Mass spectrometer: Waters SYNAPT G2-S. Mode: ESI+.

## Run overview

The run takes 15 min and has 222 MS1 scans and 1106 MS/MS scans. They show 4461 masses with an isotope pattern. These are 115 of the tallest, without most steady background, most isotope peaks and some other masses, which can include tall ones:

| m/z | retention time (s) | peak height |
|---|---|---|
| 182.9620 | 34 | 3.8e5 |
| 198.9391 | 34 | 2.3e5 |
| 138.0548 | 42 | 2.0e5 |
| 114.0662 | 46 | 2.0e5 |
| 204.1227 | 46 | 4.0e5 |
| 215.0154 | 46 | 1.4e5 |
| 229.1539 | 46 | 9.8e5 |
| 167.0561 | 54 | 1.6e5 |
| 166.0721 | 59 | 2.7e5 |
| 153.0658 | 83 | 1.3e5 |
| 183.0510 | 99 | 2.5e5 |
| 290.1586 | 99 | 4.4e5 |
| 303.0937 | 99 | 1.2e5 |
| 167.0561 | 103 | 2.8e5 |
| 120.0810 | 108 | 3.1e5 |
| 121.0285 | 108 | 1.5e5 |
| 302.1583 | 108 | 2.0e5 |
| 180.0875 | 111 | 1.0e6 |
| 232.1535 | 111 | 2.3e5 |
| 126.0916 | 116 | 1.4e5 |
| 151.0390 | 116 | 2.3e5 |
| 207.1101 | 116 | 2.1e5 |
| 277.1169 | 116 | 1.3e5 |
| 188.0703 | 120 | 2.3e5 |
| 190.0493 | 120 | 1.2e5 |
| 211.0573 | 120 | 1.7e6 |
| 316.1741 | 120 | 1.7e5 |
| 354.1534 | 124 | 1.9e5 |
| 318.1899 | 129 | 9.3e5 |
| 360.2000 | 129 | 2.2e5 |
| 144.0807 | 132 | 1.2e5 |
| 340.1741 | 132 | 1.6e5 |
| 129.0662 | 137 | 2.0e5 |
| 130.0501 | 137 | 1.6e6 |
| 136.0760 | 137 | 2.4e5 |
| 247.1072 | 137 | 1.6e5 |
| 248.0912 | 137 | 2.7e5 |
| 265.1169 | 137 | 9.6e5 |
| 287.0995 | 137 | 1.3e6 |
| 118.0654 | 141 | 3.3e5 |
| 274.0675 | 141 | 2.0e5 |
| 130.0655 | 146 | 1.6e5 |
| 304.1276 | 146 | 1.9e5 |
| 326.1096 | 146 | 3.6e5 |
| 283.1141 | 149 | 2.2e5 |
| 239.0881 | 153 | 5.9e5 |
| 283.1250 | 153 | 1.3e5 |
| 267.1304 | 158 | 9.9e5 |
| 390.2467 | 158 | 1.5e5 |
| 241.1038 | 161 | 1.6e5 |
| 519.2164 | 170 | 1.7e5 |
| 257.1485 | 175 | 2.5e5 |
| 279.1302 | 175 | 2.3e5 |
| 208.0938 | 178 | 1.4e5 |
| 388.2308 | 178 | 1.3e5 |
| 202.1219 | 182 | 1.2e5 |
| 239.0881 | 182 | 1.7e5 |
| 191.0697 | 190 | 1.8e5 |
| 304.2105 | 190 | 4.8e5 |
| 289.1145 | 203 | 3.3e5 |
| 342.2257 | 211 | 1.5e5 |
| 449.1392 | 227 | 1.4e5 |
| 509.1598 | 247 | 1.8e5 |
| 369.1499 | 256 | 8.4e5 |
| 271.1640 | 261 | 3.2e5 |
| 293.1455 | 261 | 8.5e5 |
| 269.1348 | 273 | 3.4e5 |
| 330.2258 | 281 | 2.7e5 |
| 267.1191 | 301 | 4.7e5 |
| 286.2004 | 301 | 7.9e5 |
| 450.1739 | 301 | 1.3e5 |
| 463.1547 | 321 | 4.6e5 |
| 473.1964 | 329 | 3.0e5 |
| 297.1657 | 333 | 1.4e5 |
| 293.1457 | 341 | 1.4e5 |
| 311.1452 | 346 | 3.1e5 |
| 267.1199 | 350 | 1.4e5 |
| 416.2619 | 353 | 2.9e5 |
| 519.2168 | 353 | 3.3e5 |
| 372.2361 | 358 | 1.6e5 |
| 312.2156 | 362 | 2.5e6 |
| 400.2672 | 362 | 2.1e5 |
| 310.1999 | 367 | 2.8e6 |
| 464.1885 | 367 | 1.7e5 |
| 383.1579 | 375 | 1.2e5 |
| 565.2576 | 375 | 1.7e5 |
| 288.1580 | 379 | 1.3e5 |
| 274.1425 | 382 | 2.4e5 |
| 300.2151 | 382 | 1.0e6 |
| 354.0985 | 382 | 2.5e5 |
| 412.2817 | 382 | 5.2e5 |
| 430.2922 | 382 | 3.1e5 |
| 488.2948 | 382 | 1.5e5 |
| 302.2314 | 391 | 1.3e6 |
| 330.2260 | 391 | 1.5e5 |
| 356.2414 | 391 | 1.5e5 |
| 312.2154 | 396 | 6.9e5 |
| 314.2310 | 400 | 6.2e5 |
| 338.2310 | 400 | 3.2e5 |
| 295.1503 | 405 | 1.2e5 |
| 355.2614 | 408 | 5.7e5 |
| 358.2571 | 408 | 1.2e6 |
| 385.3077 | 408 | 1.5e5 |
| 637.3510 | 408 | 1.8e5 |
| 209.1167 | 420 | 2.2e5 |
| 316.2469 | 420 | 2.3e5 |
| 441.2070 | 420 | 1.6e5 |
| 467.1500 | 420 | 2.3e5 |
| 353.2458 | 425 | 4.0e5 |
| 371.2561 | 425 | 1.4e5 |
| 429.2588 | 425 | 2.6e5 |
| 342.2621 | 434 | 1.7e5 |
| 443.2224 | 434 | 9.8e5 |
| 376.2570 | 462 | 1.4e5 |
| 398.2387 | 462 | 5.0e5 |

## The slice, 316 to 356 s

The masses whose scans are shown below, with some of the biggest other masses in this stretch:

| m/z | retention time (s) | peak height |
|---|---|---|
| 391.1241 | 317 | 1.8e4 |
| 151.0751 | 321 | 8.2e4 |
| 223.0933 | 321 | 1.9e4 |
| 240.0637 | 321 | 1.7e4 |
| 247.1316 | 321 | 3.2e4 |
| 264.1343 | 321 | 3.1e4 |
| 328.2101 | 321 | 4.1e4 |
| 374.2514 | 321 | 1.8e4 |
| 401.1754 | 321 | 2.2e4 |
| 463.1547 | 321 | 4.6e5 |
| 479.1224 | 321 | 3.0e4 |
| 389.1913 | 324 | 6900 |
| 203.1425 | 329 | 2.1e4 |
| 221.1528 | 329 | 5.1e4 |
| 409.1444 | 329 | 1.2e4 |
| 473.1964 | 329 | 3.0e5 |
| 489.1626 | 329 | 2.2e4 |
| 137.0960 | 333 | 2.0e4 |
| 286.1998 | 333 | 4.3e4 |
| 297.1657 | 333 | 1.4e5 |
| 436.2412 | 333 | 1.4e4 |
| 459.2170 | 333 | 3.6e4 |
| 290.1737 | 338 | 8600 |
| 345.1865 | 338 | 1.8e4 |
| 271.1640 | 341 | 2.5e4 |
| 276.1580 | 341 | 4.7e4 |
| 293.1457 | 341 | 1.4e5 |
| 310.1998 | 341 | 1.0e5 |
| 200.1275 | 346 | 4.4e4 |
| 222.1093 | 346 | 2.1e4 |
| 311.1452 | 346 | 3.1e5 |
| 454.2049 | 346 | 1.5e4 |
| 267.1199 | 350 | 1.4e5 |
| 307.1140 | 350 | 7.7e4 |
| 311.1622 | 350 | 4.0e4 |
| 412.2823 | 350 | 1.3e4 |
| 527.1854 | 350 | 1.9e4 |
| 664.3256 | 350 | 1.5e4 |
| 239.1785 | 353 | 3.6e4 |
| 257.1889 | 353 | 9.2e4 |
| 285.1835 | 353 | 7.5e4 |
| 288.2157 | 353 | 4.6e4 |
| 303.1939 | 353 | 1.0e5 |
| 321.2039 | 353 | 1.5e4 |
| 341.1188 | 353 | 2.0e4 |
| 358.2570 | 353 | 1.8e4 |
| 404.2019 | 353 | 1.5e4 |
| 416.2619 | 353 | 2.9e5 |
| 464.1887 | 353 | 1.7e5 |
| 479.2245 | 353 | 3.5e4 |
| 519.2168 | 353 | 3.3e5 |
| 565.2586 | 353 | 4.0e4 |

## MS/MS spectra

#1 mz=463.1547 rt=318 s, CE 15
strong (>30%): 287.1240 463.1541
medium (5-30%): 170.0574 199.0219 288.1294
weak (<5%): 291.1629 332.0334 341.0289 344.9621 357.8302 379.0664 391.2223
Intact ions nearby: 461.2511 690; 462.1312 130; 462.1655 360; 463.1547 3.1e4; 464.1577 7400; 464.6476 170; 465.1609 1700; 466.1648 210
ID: Ion formula probably C21H28NaO10+. This scan alone may not settle the call. Confidence 0.80.
Peaks: 199.0219 C6H8NaO6+; 287.1240 C15H20NaO4+; 463.1541 C21H28NaO10+ (precursor)

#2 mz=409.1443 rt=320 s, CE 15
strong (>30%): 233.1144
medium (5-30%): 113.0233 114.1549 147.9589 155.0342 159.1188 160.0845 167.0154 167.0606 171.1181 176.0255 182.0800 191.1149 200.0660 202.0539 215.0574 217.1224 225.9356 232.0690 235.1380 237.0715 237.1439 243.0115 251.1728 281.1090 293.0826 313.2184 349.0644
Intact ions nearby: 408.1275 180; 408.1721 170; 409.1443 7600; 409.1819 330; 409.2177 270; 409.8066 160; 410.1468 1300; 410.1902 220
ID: Neutral losses: C6H8O6 to 233.1144. Small ions: 113.0233 C5H5O3+. Candidate ion formulas, none certain: C15H25N2O11+ 0.21. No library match.

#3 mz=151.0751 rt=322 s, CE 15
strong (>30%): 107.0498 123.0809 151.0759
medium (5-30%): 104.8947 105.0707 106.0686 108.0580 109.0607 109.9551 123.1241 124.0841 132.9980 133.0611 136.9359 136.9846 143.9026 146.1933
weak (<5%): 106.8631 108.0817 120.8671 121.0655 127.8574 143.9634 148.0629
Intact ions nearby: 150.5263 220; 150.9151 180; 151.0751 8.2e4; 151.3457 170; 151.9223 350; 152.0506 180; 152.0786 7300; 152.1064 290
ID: The ion is C9H11O2+. Confidence 0.98.
Peaks: 105.0707 C8H9+ (CH2O2 lost); 107.0498 C7H7O+ (C2H4O lost); 121.0655 C8H9O+ (CH2O lost); 123.0809 C8H11O+ (CO lost); 151.0759 C9H11O2+ (precursor)

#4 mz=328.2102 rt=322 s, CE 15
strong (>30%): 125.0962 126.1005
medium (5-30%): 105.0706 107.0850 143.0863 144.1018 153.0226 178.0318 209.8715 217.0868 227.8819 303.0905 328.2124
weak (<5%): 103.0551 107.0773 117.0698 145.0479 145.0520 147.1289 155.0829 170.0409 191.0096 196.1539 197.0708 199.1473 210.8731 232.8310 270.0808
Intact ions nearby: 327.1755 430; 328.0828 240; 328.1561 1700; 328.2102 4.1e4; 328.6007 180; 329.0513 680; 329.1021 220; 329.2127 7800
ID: Ion formula probably C17H30NO5+. The call may need more than this one scan. Confidence 0.66.
Peaks: 105.0706 C8H9+; 107.0850 C8H11+; 125.0962 C8H13O+; 143.0863 C11H11+; 144.1018 C7H14NO2+; 328.2124 C17H30NO5+ (precursor)

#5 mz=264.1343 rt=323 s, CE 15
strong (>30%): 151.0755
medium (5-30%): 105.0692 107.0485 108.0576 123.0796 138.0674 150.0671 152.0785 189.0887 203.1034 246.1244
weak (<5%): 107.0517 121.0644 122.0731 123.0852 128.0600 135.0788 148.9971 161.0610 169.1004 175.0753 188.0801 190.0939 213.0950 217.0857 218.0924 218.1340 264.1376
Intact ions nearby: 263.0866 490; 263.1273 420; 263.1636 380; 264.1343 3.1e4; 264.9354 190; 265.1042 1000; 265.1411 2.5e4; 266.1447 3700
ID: Best formula C13H17N3O3 as [M+H]+; not identified further.
Peaks: 105.0692 C8H9+; 107.0485 C7H7O+; 123.0796 C8H11O+; 150.0671 C7H8N3O+; 151.0755 C9H11O2+; 161.0610 C10H9O2+; 218.0924 C11H12N3O2+ (C2H6O lost); 246.1244 C13H16N3O2+ (H2O lost); 264.1376 C13H18N3O3+ (precursor)

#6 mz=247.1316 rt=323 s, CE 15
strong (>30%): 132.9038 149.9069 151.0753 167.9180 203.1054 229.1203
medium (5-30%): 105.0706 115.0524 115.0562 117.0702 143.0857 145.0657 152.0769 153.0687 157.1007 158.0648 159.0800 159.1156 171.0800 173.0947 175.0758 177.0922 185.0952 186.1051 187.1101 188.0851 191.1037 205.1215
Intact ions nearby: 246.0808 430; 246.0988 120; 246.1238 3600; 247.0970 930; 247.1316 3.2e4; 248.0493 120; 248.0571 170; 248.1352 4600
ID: Ion formula probably C15H19O3+. Confidence 0.83.
Peaks: 105.0706 C8H9+; 117.0702 C9H9+; 143.0857 C11H11+; 145.0657 C10H9O+; 151.0753 C9H11O2+ (C6H8O lost); 153.0687 C12H9+; 157.1007 C12H13+ (C3H6O3 lost); 159.0800 C11H11O+ (C4H8O2 lost); 159.1156 C12H15+ (C3H4O3 lost); 171.0800 C12H11O+ (C3H8O2 lost); 175.0758 C11H11O2+ (C4H8O lost); 177.0922 C11H13O2+ (C4H6O lost); 185.0952 C13H13O+ (C2H6O2 lost); 203.1054 C13H15O2+ (C2H4O lost); 205.1215 C13H17O2+ (C2H2O lost)

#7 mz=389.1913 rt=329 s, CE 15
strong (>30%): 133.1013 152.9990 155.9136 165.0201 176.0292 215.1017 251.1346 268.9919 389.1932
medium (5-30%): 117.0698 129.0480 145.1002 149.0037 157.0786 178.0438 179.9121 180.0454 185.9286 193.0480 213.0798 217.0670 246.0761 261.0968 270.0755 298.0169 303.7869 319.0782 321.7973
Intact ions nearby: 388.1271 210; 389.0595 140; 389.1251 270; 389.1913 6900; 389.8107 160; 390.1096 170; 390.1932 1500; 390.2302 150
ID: Ion formula probably C20H30NaO6+. Another ion of the same compound would help confirm this. Some main peaks are unassigned, so the spectrum may be mixed.

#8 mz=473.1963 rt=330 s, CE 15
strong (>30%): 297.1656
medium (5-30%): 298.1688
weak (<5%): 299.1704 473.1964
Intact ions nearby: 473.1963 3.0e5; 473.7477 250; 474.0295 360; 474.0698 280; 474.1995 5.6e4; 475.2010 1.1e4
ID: Ion C20H34NaO11+, likely [M+Na]+ of C20H34O11; structure open. Confidence 0.79.
Peaks: 297.1656 C14H26NaO5+; 473.1964 C20H34NaO11+ (precursor)

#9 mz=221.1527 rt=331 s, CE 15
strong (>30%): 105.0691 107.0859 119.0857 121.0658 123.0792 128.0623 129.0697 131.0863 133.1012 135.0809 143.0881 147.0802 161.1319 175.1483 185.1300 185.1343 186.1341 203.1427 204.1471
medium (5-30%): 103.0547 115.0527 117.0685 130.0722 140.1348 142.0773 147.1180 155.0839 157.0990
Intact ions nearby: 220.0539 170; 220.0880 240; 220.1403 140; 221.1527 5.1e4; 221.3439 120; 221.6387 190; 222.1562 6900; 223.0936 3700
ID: Ion C14H21O2+, likely [M+H]+ of C14H20O2; structure open. Confidence 0.84.
Peaks: 103.0547 C8H7+; 105.0691 C8H9+; 107.0859 C8H11+; 119.0857 C9H11+; 121.0658 C8H9O+; 123.0792 C8H11O+ (C6H10O lost); 131.0863 C10H11+ (C4H10O2 lost); 133.1012 C10H13+ (C4H8O2 lost); 135.0809 C9H11O+ (C5H10O lost); 147.0802 C10H11O+ (C4H10O lost); 147.1180 C11H15+ (C3H6O2 lost); 161.1319 C12H17+ (C2H4O2 lost); 175.1483 C13H19+ (CH2O2 lost); 203.1427 C14H19O+ (H2O lost)
Candidates for C14H20O2 [M+H]+, with the chance of each: Glutinosone, C=C(C)C1CCC2=CC(=O)C(O)C(C)C2C1: 0.04; C=C(C)C1CCC2C(=C(C)C(=O)CC2O)C1: 0.04; Aculene E, CCC1=CC(=O)C2(C)C(O)CC(C)=CCC12: 0.03; something else: 0.89

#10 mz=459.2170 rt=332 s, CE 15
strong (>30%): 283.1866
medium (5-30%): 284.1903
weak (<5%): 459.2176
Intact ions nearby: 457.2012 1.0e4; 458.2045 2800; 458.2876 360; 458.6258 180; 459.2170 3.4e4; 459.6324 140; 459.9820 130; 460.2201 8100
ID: Ion C20H36NaO10+, likely [M+Na]+ of C20H36O10; structure open. Confidence 0.97. Likely class: Fatty Acyls.
Peaks: 283.1866 C14H28NaO4+; 459.2176 C20H36NaO10+ (precursor)

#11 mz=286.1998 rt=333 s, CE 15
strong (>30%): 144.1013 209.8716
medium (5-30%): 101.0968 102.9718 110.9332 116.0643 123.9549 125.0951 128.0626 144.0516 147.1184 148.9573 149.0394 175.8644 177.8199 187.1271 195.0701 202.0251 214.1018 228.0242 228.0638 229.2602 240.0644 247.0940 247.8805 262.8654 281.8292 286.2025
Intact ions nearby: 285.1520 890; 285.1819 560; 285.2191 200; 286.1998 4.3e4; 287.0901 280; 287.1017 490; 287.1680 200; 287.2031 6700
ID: Ion formula probably C15H28NO4+. This scan alone may not settle the call. Some main peaks are unassigned, so the spectrum may be mixed.

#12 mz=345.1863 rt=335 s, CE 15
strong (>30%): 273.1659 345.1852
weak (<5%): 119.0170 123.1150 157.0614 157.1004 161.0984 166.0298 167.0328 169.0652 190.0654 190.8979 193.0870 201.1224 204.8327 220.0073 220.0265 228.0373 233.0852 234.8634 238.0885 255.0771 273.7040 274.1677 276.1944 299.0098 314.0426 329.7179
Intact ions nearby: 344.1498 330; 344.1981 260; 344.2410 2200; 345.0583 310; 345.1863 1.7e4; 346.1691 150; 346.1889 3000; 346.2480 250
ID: Ion C15H30NaO7+, likely [M+Na]+ of C15H30O7; structure open. This scan alone may not settle the call. Confidence 0.91.
Peaks: 273.1659 C12H26NaO5+ (C3H4O2 lost); 345.1852 C15H30NaO7+ (precursor)
Candidates for C15H30O7 [M+Na]+, with the chance of each: CC(O)COC(C)COC(C)COC(C)COCCC(=O)O: 0.20; CC(O)COC(C)COC(C)COC(C)COC(C)C(=O)O (in silico): 0.11; CCCCOCCOCCOCCOCCOCCC(=O)O: 0.06; something else: 0.63

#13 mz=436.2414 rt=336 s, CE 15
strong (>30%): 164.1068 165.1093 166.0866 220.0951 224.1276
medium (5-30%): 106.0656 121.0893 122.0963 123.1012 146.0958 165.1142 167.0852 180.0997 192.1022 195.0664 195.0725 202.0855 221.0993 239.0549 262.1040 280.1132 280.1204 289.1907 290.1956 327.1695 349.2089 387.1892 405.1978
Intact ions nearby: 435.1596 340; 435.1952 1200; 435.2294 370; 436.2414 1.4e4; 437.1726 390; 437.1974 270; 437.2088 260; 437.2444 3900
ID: Neutral losses: CH5N to 405.1978. Small ions: 122.0963 C8H12N+, 106.0656 C7H8N+. No formula scored well. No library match.

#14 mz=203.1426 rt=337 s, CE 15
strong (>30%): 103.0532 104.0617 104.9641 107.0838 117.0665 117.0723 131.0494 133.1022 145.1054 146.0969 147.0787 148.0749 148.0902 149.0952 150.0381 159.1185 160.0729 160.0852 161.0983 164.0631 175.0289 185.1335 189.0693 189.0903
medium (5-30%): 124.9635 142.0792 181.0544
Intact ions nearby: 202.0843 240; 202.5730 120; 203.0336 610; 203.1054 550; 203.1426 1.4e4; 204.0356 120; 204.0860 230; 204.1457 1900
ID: Elutes with scan 9, which has this ion among its fragments, so it may be a piece formed before the scan. From this scan alone: Ion formula probably C14H19O+. Some main peaks are unassigned, so the spectrum may be mixed.

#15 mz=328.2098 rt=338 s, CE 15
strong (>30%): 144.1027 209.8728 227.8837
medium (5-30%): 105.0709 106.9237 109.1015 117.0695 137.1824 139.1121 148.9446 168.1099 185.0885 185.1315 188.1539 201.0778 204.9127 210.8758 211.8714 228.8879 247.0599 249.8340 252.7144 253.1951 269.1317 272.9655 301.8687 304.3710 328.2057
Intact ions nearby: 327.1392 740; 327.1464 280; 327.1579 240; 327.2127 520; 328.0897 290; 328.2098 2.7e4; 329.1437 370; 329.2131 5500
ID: Small ions: 109.1015 C8H13+, 105.0709 C8H9+. No formula scored well. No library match.

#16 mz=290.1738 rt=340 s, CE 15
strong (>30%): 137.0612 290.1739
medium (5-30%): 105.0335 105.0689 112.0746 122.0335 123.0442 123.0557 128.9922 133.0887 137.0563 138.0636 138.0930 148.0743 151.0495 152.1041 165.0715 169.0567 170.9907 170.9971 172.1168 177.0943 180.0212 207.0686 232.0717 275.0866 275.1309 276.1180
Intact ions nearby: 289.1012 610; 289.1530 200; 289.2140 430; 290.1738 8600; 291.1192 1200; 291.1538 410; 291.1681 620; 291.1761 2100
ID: Ion formula probably C17H24NO3+. This scan alone may not settle the call. Confidence 0.74.
Peaks: 105.0335 C7H5O+; 105.0689 C8H9+; 112.0746 C6H10NO+; 123.0442 C7H7O2+; 137.0612 C8H9O2+; 290.1739 C17H24NO3+ (precursor)

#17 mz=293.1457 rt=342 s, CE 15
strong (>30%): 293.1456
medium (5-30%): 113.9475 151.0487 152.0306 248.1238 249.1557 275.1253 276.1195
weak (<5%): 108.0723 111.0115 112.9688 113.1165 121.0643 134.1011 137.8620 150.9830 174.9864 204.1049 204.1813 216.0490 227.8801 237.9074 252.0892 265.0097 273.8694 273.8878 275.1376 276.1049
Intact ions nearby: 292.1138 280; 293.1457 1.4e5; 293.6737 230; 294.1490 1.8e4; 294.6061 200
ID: The ion is C13H22N2NaO4+. This scan alone may not settle the call.

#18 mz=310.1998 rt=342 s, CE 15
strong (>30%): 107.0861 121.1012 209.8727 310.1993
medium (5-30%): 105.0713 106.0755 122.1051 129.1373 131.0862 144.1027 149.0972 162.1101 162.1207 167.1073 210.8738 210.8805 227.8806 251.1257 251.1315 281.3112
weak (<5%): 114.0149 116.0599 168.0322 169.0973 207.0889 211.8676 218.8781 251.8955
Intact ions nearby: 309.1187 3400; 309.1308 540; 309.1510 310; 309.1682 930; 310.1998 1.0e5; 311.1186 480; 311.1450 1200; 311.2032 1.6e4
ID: Ion formula probably C17H28NO4+. Confidence 0.59.
Peaks: 105.0713 C8H9+; 107.0861 C8H11+; 121.1012 C9H13+; 131.0862 C10H11+; 144.1027 C7H14NO2+; 149.0972 C10H13O+; 167.1073 C10H15O2+; 310.1993 C17H28NO4+ (precursor)

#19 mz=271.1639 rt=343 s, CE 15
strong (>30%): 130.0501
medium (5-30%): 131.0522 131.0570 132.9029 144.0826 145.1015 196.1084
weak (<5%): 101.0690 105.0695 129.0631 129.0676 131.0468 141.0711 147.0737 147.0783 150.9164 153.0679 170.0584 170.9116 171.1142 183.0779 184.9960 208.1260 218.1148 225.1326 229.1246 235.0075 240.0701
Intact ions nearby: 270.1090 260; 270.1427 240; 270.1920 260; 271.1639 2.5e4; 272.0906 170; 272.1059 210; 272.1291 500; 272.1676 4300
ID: Ion C13H23N2O4+, likely [M+H]+ of C13H22N2O4; structure open. Confidence 0.72. Likely class: Carboxylic acids and derivatives. This scan alone may not settle the call.
Peaks: 105.0695 C8H9+; 130.0501 C5H8NO3+; 145.1015 C11H13+

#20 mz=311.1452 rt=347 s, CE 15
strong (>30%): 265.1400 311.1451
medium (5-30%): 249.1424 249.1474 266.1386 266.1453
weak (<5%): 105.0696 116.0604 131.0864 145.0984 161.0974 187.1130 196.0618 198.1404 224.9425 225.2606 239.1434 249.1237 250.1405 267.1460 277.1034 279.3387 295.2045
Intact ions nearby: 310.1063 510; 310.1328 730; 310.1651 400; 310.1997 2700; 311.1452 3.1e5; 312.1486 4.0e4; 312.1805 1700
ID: Neutral losses: CH2O2 to 265.1400. Candidate ion formulas, none certain: C11H23N2O8+ 0.50. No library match.

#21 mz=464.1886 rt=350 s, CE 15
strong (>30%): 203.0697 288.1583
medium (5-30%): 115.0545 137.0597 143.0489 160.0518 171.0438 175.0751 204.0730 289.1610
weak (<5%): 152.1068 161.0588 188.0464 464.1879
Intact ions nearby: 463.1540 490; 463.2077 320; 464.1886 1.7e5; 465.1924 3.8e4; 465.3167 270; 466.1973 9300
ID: Ion C23H30NO9+, likely [M+H]+ of C23H29NO9; structure open. Confidence 0.95. Likely class: Organooxygen compounds.
Peaks: 115.0545 C9H7+; 137.0597 C8H9O2+; 143.0489 C10H7O+; 171.0438 C11H7O2+; 175.0751 C11H11O2+; 203.0697 C12H11O3+; 288.1583 C17H22NO3+; 464.1879 C23H30NO9+ (precursor)
Candidates for C23H29NO9 [M+H]+, with the chance of each: COc1cc(C=CC=CC(=O)N2CCCCC2)ccc1OC1OC(C(=O)O)C(O)C(O)C1O (in silico): 0.21; COc1ccc(C=CC=CC(=O)N2CCCCC2)cc1OC1OC(C(=O)O)C(O)C(O)C1O (in silico): 0.03; something else: 0.76

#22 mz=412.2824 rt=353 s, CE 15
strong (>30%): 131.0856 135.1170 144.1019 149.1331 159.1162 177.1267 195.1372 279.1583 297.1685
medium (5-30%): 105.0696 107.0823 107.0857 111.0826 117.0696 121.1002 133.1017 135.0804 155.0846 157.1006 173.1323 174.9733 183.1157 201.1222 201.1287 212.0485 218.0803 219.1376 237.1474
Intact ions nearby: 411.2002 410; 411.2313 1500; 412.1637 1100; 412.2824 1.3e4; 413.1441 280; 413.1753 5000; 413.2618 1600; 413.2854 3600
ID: Small ions: 149.1331 C11H17+, 135.1170 C10H15+, 133.1017 C10H13+, 131.0856 C10H11+, 107.0857 C8H11+. Candidate ion formulas, none certain: C19H43NO6P+ 0.37. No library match.

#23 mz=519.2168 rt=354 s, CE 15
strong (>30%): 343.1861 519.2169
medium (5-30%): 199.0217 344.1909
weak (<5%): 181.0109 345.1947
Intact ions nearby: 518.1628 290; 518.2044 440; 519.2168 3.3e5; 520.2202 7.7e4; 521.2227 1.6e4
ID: Ion C25H36NaO10+, likely [M+Na]+ of C25H36O10; structure open. Confidence 0.93.
Peaks: 199.0217 C6H8NaO6+; 343.1861 C19H28NaO4+; 519.2169 C25H36NaO10+ (precursor)

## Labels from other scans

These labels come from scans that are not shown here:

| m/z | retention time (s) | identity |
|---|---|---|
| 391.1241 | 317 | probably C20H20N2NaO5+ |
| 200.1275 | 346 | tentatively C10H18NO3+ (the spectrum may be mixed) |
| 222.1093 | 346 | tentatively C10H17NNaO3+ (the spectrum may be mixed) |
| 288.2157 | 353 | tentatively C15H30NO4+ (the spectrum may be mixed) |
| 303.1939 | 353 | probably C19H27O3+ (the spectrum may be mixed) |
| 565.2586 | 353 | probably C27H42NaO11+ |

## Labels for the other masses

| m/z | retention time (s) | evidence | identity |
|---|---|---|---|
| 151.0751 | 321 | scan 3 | C9H11O2+ |
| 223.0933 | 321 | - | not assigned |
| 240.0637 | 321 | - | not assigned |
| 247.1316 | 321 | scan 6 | tentatively C15H19O3+ |
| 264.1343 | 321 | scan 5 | probably C13H17N3O3 [M+H]+ |
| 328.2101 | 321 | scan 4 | tentatively C17H30NO5+ |
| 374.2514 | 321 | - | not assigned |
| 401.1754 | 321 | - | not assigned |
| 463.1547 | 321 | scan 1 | tentatively C21H28NaO10+ |
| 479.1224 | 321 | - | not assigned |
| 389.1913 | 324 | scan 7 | tentatively C20H30NaO6+ (the spectrum may be mixed) |
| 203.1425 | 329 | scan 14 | tentatively C14H19O+ (the spectrum may be mixed) |
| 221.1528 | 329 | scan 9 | probably C14H20O2 [M+H]+ |
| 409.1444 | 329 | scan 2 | not assigned |
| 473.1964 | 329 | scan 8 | probably C20H34O11 [M+Na]+ |
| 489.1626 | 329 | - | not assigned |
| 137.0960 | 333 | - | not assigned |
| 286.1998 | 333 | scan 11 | tentatively C15H28NO4+ (the spectrum may be mixed) |
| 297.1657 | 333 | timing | probably an in-source fragment of the molecule that gives 473.1964 (C20H34O11) |
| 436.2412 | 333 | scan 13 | not assigned |
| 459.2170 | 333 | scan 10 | probably C20H36O10 [M+Na]+ |
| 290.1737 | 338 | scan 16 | tentatively C17H24NO3+ |
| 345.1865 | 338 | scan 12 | probably C15H30O7 [M+Na]+ |
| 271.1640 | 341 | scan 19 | probably C13H22N2O4 [M+H]+ |
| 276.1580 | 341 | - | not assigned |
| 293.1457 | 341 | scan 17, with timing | probably [M+Na]+ of the molecule that gives 271.1640 (C13H22N2O4) |
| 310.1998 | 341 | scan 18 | tentatively C17H28NO4+ |
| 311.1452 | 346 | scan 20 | not assigned |
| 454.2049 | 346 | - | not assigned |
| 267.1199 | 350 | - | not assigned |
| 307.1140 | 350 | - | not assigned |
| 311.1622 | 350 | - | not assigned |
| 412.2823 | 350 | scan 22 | not assigned |
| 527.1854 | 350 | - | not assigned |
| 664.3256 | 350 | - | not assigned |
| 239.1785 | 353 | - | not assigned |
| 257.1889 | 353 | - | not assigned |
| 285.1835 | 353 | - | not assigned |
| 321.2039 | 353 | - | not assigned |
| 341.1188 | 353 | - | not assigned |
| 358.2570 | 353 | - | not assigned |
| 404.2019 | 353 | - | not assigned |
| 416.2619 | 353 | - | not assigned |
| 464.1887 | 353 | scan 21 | probably C23H29NO9 [M+H]+ |
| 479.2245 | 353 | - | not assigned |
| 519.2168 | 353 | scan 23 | probably C25H36O10 [M+Na]+ |

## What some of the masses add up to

- At 329 s, 2 masses probably come from one molecule, C20H34O11: 473.1964 [M+Na]+ and 297.1657 fragment.
- At 341 s, 2 masses probably come from one molecule, C13H22N2O4: 271.1640 [M+H]+ and 293.1457 [M+Na]+.